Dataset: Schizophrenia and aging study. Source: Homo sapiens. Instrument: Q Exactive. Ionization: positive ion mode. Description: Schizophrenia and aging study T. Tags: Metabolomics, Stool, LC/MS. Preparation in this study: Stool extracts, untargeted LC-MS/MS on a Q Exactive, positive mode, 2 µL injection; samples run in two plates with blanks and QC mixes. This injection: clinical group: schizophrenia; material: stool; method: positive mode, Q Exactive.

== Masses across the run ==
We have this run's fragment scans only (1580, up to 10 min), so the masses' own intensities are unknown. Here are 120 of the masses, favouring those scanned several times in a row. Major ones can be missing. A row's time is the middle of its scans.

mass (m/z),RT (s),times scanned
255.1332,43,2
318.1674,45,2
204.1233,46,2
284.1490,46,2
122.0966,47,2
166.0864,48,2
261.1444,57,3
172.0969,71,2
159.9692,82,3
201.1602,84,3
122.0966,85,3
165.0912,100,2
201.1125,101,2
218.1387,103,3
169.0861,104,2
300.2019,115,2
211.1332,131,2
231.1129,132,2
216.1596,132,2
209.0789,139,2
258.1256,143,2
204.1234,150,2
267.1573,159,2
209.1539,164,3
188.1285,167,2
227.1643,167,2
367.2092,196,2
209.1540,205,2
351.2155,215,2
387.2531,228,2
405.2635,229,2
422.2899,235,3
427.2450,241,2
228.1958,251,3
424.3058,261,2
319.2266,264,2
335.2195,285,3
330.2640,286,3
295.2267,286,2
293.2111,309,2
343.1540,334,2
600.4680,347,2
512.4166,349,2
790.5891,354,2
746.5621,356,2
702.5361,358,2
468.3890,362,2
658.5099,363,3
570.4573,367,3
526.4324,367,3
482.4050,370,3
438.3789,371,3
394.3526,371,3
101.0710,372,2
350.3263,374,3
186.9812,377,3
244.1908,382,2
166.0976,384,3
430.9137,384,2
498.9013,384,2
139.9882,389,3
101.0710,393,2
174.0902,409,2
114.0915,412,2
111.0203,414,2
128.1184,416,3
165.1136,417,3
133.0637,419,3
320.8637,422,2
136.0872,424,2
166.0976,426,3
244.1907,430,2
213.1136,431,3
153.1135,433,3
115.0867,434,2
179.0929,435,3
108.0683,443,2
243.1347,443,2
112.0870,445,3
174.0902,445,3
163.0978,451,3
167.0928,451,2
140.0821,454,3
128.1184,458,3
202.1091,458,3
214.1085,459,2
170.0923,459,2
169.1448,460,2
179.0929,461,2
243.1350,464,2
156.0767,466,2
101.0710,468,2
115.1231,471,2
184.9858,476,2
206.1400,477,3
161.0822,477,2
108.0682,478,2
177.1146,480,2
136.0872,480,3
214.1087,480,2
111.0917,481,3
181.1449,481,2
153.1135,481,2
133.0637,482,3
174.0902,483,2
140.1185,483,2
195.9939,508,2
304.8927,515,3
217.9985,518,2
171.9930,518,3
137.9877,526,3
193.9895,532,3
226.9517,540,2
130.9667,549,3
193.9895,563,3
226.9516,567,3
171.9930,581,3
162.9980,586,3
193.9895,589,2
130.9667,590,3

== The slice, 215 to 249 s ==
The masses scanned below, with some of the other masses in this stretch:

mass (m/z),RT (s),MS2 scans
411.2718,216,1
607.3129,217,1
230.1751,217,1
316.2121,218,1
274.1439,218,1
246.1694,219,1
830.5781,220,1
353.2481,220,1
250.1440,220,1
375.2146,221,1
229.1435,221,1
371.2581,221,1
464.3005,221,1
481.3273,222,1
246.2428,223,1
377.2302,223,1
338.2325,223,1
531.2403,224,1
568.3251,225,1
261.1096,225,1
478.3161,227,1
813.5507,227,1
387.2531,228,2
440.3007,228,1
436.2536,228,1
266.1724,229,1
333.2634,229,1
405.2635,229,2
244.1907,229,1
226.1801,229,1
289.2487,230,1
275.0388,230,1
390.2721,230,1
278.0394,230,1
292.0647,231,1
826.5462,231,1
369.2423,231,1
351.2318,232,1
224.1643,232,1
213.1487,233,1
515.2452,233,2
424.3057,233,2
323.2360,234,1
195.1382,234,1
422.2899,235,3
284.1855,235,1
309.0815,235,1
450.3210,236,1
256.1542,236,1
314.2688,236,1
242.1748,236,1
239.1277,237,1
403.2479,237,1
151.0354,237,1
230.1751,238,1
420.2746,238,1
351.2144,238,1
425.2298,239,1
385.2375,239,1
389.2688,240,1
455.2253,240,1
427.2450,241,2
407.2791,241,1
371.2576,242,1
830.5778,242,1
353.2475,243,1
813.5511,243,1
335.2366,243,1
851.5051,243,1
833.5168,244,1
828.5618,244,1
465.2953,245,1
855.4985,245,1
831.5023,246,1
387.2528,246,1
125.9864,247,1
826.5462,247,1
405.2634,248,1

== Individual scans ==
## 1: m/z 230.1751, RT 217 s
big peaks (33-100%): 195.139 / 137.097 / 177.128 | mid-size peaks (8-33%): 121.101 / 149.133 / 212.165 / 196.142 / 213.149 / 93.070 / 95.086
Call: Assigned ions: 212.165 C12H22NO2+, 195.139 C12H19O2+, 177.128 C12H17O+, 149.133 C11H17+, 137.097 C9H13O+, 121.101 C9H13+. Ion formula C12H24NO3+; adduct and structure open.

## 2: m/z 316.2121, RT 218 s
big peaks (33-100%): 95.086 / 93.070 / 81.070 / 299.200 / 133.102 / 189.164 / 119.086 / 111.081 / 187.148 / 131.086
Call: Tentative composition C16H30NO5+.
Chance of each structure for C16H26O5 [M+NH4]+:
11% Artemether, COC1OC2OC3(C)CCC4C(C)CCC(C1C)C24OO3
89% none of these

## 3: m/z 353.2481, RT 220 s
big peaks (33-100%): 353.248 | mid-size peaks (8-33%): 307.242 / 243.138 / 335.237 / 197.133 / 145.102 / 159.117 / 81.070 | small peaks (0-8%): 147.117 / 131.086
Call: Assigned product ions: 335.237 C24H31O+, 307.242 C23H31+, 243.138 C16H19O2+. Ion formula C24H33O2+; adduct and structure open.

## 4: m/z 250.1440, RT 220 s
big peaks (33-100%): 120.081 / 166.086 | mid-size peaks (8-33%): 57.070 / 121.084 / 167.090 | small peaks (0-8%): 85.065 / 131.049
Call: Assigned ions: 166.086 C9H12NO2+, 120.081 C8H10N+, 85.065 C5H9O+, 57.070 C4H9+. Ion formula C14H20NO3+; adduct and structure open. Class: Carboxylic acids and derivatives.

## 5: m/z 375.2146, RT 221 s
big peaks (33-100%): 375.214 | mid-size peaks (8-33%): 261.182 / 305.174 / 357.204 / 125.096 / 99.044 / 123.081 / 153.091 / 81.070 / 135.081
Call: C20H32NaO5+; most likely C20H32O5 as [M+Na]+. No structure assigned.
Chance of each structure for C20H32O5 [M+Na]+:
7% Neorustmicin D, CCC1OC(=O)C(C)C(O)C(=O)CC(C)=CC(C)C(O)C(C)=CC1C
5% PGI2, CCCCCC(O)C=CC1C(O)CC2OC(=CCCCC(=O)O)CC21
4% Neorustmicin C, CCC1OC(=O)C(C)C(O)C(C)=CC(=O)CC(C)C(O)C(C)=CC1C
84% none of these

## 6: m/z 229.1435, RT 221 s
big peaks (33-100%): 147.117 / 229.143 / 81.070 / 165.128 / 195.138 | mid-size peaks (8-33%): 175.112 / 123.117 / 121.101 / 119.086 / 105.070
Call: [M+H]+ of C12H20O4. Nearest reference: FA 12:2;O2; the fit is partial. Only the carbons, unsaturation and extra oxygens of the chain are known.

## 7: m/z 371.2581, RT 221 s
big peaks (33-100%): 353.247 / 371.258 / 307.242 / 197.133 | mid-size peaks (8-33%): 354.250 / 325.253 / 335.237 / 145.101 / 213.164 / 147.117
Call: Assigned product ions: 353.247 C24H33O2+, 307.242 C23H31+, 197.133 C15H17+. Ion formula C24H35O3+; adduct and structure open.

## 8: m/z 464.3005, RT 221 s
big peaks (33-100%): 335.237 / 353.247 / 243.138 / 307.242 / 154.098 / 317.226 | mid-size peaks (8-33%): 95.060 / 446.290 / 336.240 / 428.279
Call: C26H42NO6+; most likely C26H41NO6 as [M+H]+. No structure assigned.
Chance of each structure for C26H41NO6 [M+H]+:
50% 7-oxo-glycodeoxycholate, CC(CCC(=O)NCC(=O)O)C1CCC2C3C(=O)CC4CC(O)CCC4(C)C3CC(O)C12C
50% none of these

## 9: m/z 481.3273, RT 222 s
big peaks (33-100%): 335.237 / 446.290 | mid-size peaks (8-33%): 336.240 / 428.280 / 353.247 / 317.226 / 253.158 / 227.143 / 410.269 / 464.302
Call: Comes out with scan 8, and the two masses fit one molecule, C26H41NO6, as [M+H]+ there and [M+NH4]+ here. Fragments: 446.290 C26H40NO5+, 428.280 C26H38NO4+, 353.247 C24H33O2+, 335.237 C24H31O+, 317.226 C24H29+, 253.158 C18H21O+. Tentatively 7-oxo-glycodeoxycholate, CC(CCC(=O)NCC(=O)O)C1CCC2C3C(=O)CC4CC(O)CCC4(C)C3CC(O)C12C (C26H41NO6, [M+NH4]+).
Chance of each structure for C26H41NO6 [M+NH4]+:
57% 7-oxo-glycodeoxycholate, CC(CCC(=O)NCC(=O)O)C1CCC2C3C(=O)CC4CC(O)CCC4(C)C3CC(O)C12C
43% none of these

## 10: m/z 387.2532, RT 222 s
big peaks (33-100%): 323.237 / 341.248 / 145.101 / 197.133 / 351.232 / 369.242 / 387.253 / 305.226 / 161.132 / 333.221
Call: Ion formula C24H35O4+; adduct and structure open. Class: Steroids and steroid derivatives.

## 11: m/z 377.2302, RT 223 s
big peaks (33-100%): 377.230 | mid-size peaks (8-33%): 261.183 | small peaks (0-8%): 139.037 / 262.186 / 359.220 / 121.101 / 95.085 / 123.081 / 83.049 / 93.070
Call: C20H34NaO5+; most likely C20H34O5 as [M+Na]+. No structure assigned.

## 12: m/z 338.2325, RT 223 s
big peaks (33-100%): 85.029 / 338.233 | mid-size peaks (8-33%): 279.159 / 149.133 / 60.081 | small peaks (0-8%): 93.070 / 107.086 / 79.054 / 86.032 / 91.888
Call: Peaks explained: 279.159 C16H23O4+, 149.133 C11H17+, 107.086 C8H11+, 93.070 C7H9+, 85.029 C4H5O2+, 60.081 C3H10N+. Level 3: CAR 12:3 | C19H31NO4 | [M+H]+. Double-bond position and branching are not determined.

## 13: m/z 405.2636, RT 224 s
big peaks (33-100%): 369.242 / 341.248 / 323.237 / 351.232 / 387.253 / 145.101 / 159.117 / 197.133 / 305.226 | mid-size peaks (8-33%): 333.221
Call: Level 3: C24H36O5 | [M+H]+ | 3a-7,12-diketo-cholanic-acid or isomer | CC(CCC(=O)O)C1CCC2C3C(=O)CC4CC(O)CCC4(C)C3CC(=O)C12C

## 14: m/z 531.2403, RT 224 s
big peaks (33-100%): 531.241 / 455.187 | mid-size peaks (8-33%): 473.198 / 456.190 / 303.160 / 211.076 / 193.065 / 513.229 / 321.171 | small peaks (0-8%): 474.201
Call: C23H29F2N10O3+ fits the precursor's mass; [M+H]+ of C23H28F2N10O3. Structure not assigned.

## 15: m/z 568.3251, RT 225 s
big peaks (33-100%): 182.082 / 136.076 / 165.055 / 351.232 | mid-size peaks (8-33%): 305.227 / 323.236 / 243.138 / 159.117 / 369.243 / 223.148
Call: Fragments: 182.082 C9H12NO3+, 165.055 C9H9O3+, 136.076 C8H10NO+. Tentative composition C33H46NO7+.

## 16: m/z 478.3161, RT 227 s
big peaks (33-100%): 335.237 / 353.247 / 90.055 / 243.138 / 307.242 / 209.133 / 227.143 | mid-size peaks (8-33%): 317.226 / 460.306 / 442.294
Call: C27H44NO6+; most likely C27H43NO6 as [M+H]+. No structure assigned. Class: Steroids and steroid derivatives.

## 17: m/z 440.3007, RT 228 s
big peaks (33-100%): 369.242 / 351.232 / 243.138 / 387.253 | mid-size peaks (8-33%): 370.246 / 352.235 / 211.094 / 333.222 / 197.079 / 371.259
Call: Assigned product ions: 387.253 C24H35O4+, 369.242 C24H33O3+, 351.232 C24H31O2+. C24H42NO6+; most likely C24H38O6 as [M+NH4]+. No structure assigned. Class: Steroids and steroid derivatives.
Chance of each structure for C24H38O6 [M+NH4]+:
8% CC(CCC(=O)O)C1CCC2C3C(=O)C(O)C4CC(O)CCC4(C)C3CC(O)C12C
5% CC(CCC(=O)O)C1CCC2C3C(O)CC4CC(O)CCC4(C)C3C(O)C(=O)C12C
87% none of these

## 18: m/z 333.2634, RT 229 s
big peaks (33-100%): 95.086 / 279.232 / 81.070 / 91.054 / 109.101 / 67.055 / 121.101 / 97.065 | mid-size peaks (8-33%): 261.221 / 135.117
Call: C18H37O5+; most likely C18H36O5 as [M+H]+. No structure assigned.
Chance of each structure for C18H36O5 [M+H]+:
7% Isophloionolic acid, O=C(O)CCCCCCCC(O)C(O)CCCCCCCCO
5% O=C(O)CCCCC(O)C(O)CCCCCCCCCCCO (in silico)
88% none of these

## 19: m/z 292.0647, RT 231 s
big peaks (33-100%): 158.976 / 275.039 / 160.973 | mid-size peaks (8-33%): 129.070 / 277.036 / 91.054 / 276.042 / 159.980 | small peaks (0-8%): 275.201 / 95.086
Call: Ion formula C16H16Cl2N+; adduct and structure open.

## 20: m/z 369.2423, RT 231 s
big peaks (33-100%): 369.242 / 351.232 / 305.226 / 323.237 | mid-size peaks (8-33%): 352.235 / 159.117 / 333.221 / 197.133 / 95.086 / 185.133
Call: Appears at about the same time as scan 13, and the two masses fit one molecule, C24H36O5, as [M+H]+ there and [M+H-2H2O]+ here. That would make the ion C24H33O3+.

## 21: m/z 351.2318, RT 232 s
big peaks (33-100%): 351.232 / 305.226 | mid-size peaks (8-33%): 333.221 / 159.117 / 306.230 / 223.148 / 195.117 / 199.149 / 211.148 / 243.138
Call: Ion formula C24H31O2+; adduct and structure open. May be an in-source fragment.

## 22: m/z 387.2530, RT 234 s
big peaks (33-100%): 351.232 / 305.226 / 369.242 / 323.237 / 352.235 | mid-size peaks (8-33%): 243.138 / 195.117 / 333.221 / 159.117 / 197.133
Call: Appears at about the same time as scan 13, and the two masses fit one molecule, C24H36O5, as [M+H]+ there and [M+H-H2O]+ here. So this ion is probably C24H35O4+.

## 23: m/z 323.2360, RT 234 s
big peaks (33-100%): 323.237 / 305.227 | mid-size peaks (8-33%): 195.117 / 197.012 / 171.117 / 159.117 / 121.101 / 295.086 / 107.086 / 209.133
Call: Ion formula C23H31O+; adduct and structure open. May be an in-source fragment.

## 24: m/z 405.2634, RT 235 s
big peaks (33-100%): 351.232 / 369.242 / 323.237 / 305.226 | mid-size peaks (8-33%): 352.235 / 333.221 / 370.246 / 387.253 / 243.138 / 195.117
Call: Elutes with scan 17, and together they fit one molecule, C24H38O6, as [M+NH4]+ there and [M+H-H2O]+ here. Without that clue: Neutral formula C24H36O5 ([M+H]+); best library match 3a-7,12-diketo-cholanic-acid, SMILES CC(CCC(=O)O)C1CCC2C3C(=O)CC4CC(O)CCC4(C)C3CC(=O)C12C.

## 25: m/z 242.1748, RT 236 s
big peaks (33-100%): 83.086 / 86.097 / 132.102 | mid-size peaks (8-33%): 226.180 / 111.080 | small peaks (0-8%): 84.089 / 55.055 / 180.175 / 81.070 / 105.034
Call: Fragments: 180.175 C12H22N+, 132.102 C6H14NO2+, 111.080 C7H11O+, 86.097 C5H12N+, 83.086 C6H11+, 55.055 C4H7+. C13H24NO3+; most likely C13H23NO3 as [M+H]+. No structure assigned.
Chance of each structure for C13H23NO3 [M+H]+:
46% 2-(cyclohexanecarbonylamino)-4-methylpentanoic acid, CC(C)CC(NC(=O)C1CCCCC1)C(=O)O
4% 2-(cyclohexanecarbonylamino)-3-methylpentanoic acid, CCC(C)C(NC(=O)C1CCCCC1)C(=O)O
50% none of these

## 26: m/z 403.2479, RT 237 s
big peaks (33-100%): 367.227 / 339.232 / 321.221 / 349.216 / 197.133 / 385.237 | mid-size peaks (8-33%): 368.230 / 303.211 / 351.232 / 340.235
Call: Neutral losses: H2O (water) to 385.237, H4O2 (two waters) to 367.227. [M+H]+, C24H34O5, CC(CCC(=O)O)C1CCC2C3C(=O)CC4CC(=O)CCC4(C)C3CC(=O)C12C, Dehydrocholic acid [level 2]

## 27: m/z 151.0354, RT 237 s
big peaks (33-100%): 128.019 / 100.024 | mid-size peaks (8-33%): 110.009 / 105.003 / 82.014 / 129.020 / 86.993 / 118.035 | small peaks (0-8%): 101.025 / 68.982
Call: Probably not a sample metabolite as such: magnesium adduct ion, MgC5H7N2O2+.

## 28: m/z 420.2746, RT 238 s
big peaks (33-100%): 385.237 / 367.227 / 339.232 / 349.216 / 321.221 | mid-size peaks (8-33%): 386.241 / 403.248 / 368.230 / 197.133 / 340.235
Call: Comes out with scan 26, and together they fit one molecule, C24H34O5, as [M+H]+ there and [M+NH4]+ here. Assigned ions: 385.237 C24H33O4+, 367.227 C24H31O3+. C24H34O5, [M+NH4]+: Dehydrocholic acid or an isomer (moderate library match). C12CC(=O)C3(C)C(C(C)CCC(=O)O)CCC3C1C(=O)CC1CC(=O)CCC12C

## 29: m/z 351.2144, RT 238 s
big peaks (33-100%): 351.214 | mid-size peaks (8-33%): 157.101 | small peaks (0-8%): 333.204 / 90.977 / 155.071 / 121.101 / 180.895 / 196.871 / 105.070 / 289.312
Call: C18H32NaO5+; most likely C18H32O5 as [M+Na]+. No structure assigned. Another ion of the same compound would help confirm this.

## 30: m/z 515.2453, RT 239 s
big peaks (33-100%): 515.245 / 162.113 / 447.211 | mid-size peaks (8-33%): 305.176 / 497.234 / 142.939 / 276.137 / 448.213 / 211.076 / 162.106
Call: Tentative composition C30H32FN4O3+.

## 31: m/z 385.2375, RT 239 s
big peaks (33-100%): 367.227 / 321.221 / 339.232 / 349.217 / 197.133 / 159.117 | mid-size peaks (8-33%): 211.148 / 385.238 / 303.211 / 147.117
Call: Comes out with scan 26, and together they fit one molecule, C24H34O5, as [M+H]+ there and [M+H-H2O]+ here. That would make the ion C24H33O4+.

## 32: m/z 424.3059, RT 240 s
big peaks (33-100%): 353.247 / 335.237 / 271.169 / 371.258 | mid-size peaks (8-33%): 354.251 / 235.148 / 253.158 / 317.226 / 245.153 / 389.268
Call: Tentatively 7-Ketodeoxycholic acid, CC(CCC(=O)O)C1CCC2C3C(=O)CC4CC(O)CCC4(C)C3CC(O)C12C (C24H38O5, [M+NH4]+).
Chance of each structure for C24H38O5 [M+NH4]+:
67% 7-Ketodeoxycholic acid, CC(CCC(=O)O)C1CCC2C3C(=O)CC4CC(O)CCC4(C)C3CC(O)C12C
33% none of these

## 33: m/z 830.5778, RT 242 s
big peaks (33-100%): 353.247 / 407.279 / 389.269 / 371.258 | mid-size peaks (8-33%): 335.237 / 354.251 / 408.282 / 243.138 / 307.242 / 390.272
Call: Likely 3-alpha-7-beta-12-keto, CC(CCC(=O)O)C1CCC2C3C(O)CC4CC(O)CCC4(C)C3CC(=O)C12C (C24H38O5, [2M+NH4]+). Another ion of the same compound would help confirm this.

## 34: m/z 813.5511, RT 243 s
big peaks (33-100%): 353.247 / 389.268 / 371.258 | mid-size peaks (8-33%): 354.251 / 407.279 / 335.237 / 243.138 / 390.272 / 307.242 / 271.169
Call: Elutes with scan 33, and together they fit one molecule, C24H38O5, as [2M+NH4]+ there and [2M+H]+ here. So this ion is probably C48H77O10+.

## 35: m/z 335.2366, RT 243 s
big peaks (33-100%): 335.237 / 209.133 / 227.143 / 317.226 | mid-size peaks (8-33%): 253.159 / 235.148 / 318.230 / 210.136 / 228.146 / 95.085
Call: Peaks explained: 317.226 C24H29+, 227.143 C16H19O+, 209.133 C16H17+. Tentative composition C24H31O+. May be an in-source fragment.

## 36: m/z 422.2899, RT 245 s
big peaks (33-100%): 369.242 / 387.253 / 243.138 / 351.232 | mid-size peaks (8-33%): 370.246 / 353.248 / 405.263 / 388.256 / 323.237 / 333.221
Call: [M+NH4]+ of C24H36O5; a weak lead is 3a-7,12-diketo-cholanic-acid, CC(CCC(=O)O)C1CCC2C3C(=O)CC4CC(O)CCC4(C)C3CC(=O)C12C or something close to it.
Chance of each structure for C24H36O5 [M+NH4]+:
45% 3a-7,12-diketo-cholanic-acid, CC(CCC(=O)O)C1CCC2C3C(=O)CC4CC(O)CCC4(C)C3CC(=O)C12C
55% none of these

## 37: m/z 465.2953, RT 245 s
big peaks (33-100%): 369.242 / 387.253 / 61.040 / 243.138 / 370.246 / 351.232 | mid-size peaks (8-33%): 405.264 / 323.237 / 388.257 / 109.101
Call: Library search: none. Candidate ion formulas, none certain: C25H41N2O6+ 0.23. Low-mass fragments fit 109.101 C8H13+.

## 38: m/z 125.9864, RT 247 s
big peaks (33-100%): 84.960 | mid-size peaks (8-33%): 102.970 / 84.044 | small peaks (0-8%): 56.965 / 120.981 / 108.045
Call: Probably not a sample metabolite as such: calcium adduct ion, CaC3H4NO2+.

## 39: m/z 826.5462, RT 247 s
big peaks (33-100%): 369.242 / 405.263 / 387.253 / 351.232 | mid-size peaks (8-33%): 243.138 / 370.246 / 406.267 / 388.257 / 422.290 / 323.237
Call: Ion formula C48H76NO10+; adduct and structure open. Another ion of the same compound would help confirm this.

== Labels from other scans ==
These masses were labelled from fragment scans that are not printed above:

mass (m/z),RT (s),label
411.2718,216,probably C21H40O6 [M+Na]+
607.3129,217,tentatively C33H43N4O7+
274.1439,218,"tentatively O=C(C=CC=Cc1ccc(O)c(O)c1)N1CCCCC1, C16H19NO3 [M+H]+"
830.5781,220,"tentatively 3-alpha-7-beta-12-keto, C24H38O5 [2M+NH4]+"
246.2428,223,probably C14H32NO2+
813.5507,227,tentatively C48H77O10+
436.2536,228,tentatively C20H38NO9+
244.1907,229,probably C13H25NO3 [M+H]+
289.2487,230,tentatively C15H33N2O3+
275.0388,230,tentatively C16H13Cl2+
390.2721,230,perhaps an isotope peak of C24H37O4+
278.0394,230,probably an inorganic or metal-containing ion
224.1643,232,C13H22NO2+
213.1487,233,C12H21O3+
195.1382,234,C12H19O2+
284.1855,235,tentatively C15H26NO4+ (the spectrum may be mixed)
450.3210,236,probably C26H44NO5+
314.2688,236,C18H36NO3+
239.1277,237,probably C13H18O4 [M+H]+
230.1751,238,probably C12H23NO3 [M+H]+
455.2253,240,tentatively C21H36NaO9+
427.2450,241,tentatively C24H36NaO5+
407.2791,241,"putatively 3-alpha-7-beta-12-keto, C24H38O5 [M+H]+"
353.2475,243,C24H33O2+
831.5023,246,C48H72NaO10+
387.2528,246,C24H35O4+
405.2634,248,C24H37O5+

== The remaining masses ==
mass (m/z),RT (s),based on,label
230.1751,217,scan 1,C12H24NO3+
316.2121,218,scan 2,tentatively C16H30NO5+
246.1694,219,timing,probably [M+NH4]+ of the molecule that gives 229.1435 (tentatively FA 12:2;O2 or an isomer)
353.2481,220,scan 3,C24H33O2+
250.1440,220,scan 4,C14H20NO3+
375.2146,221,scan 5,probably C20H32O5 [M+Na]+
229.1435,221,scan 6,"tentatively FA 12:2;O2 or an isomer, C12H20O4 [M+H]+"
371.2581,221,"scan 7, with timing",probably [M+H-2H2O]+ of the molecule that gives 830.5781 (tentatively 3-alpha-7-beta-12-keto)
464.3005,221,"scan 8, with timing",probably [M+H]+ of the molecule that gives 481.3273 (tentatively 7-oxo-glycodeoxycholate)
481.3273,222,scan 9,"tentatively 7-oxo-glycodeoxycholate, C26H41NO6 [M+NH4]+"
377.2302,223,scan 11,probably C20H34O5 [M+Na]+
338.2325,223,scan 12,"CAR 12:3, C19H31NO4 [M+H]+"
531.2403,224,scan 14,probably C23H28F2N10O3 [M+H]+
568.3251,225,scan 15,tentatively C33H46NO7+
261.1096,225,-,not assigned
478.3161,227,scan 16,probably C27H43NO6 [M+H]+
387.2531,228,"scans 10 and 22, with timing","probably [M+H-H2O]+ of the molecule that gives 405.2635 (putatively 3a-7,12-diketo-cholanic-acid)"
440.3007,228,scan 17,probably C24H38O6 [M+NH4]+
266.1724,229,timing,probably [M+Na]+ of the molecule that gives 244.1907 (C13H25NO3)
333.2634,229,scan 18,probably C18H36O5 [M+H]+
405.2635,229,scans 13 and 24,"putatively 3a-7,12-diketo-cholanic-acid, C24H36O5 [M+H]+"
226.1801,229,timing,probably [M+H-H2O]+ of the molecule that gives 244.1907 (C13H25NO3)
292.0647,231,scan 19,C16H16Cl2N+
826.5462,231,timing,"probably [2M+NH4]+ of the molecule that gives 405.2635 (putatively 3a-7,12-diketo-cholanic-acid)"
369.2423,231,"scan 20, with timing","probably [M+H-2H2O]+ of the molecule that gives 405.2635 (putatively 3a-7,12-diketo-cholanic-acid)"
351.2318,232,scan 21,C24H31O2+
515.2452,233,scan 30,tentatively C30H32FN4O3+
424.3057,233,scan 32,"tentatively 7-Ketodeoxycholic acid, C24H38O5 [M+NH4]+"
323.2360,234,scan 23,probably C23H31O+
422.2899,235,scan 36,"tentatively 3a-7,12-diketo-cholanic-acid or an isomer, C24H36O5 [M+NH4]+"
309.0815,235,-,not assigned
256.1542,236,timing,probably [M+NH4]+ of the molecule that gives 239.1277 (C13H18O4)
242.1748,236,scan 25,probably C13H23NO3 [M+H]+
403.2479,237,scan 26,"putatively Dehydrocholic acid, C24H34O5 [M+H]+"
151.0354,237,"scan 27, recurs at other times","probably a magnesium adduct ion (perhaps background, or a peak's tail)"
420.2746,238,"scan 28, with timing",probably [M+NH4]+ of the molecule that gives 403.2479 (putatively Dehydrocholic acid)
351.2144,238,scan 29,probably C18H32O5 [M+Na]+
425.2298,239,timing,probably [M+Na]+ of the molecule that gives 403.2479 (putatively Dehydrocholic acid)
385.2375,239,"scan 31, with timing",probably [M+H-H2O]+ of the molecule that gives 403.2479 (putatively Dehydrocholic acid)
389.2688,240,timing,probably [M+H-H2O]+ of the molecule that gives 407.2791 (putatively 3-alpha-7-beta-12-keto)
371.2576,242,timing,probably [M+H-2H2O]+ of the molecule that gives 407.2791 (putatively 3-alpha-7-beta-12-keto)
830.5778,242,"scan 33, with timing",probably [2M+NH4]+ of the molecule that gives 407.2791 (putatively 3-alpha-7-beta-12-keto)
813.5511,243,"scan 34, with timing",probably [2M+H]+ of the molecule that gives 407.2791 (putatively 3-alpha-7-beta-12-keto)
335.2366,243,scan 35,tentatively C24H31O+
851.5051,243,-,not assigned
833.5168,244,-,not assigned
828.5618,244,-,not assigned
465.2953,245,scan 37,not assigned
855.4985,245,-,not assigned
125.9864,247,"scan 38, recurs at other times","probably a calcium adduct ion (perhaps background, or a peak's tail)"
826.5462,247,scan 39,probably C48H76NO10+

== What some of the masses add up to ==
- At 220 s, 2 masses probably come from one molecule, tentatively 3-alpha-7-beta-12-keto (C24H38O5): 830.5781 [2M+NH4]+ and 371.2581 [M+H-2H2O]+.
- At 221 s, 2 masses probably come from one molecule, tentatively FA 12:2;O2 or an isomer (C12H20O4): 229.1435 [M+H]+ and 246.1694 [M+NH4]+.
- At 222 s, 2 masses probably come from one molecule, tentatively 7-oxo-glycodeoxycholate (C26H41NO6): 481.3273 [M+NH4]+ and 464.3005 [M+H]+.
- At 229 s, 4 masses probably come from one molecule, putatively 3a-7,12-diketo-cholanic-acid (C24H36O5): 405.2635 [M+H]+, 387.2531 [M+H-H2O]+, 369.2423 [M+H-2H2O]+ and 826.5462 [2M+NH4]+.
- At 229 s, 3 masses probably come from one molecule, C13H25NO3: 244.1907 [M+H]+, 266.1724 [M+Na]+ and 226.1801 [M+H-H2O]+.
- At 237 s, 2 masses probably come from one molecule, C13H18O4: 239.1277 [M+H]+ and 256.1542 [M+NH4]+.
- At 237 s, 4 masses probably come from one molecule, putatively Dehydrocholic acid (C24H34O5): 403.2479 [M+H]+, 425.2298 [M+Na]+, 420.2746 [M+NH4]+ and 385.2375 [M+H-H2O]+.
- At 241 s, 5 masses probably come from one molecule, putatively 3-alpha-7-beta-12-keto (C24H38O5): 407.2791 [M+H]+, 389.2688 [M+H-H2O]+, 371.2576 [M+H-2H2O]+, 813.5511 [2M+H]+ and 830.5778 [2M+NH4]+.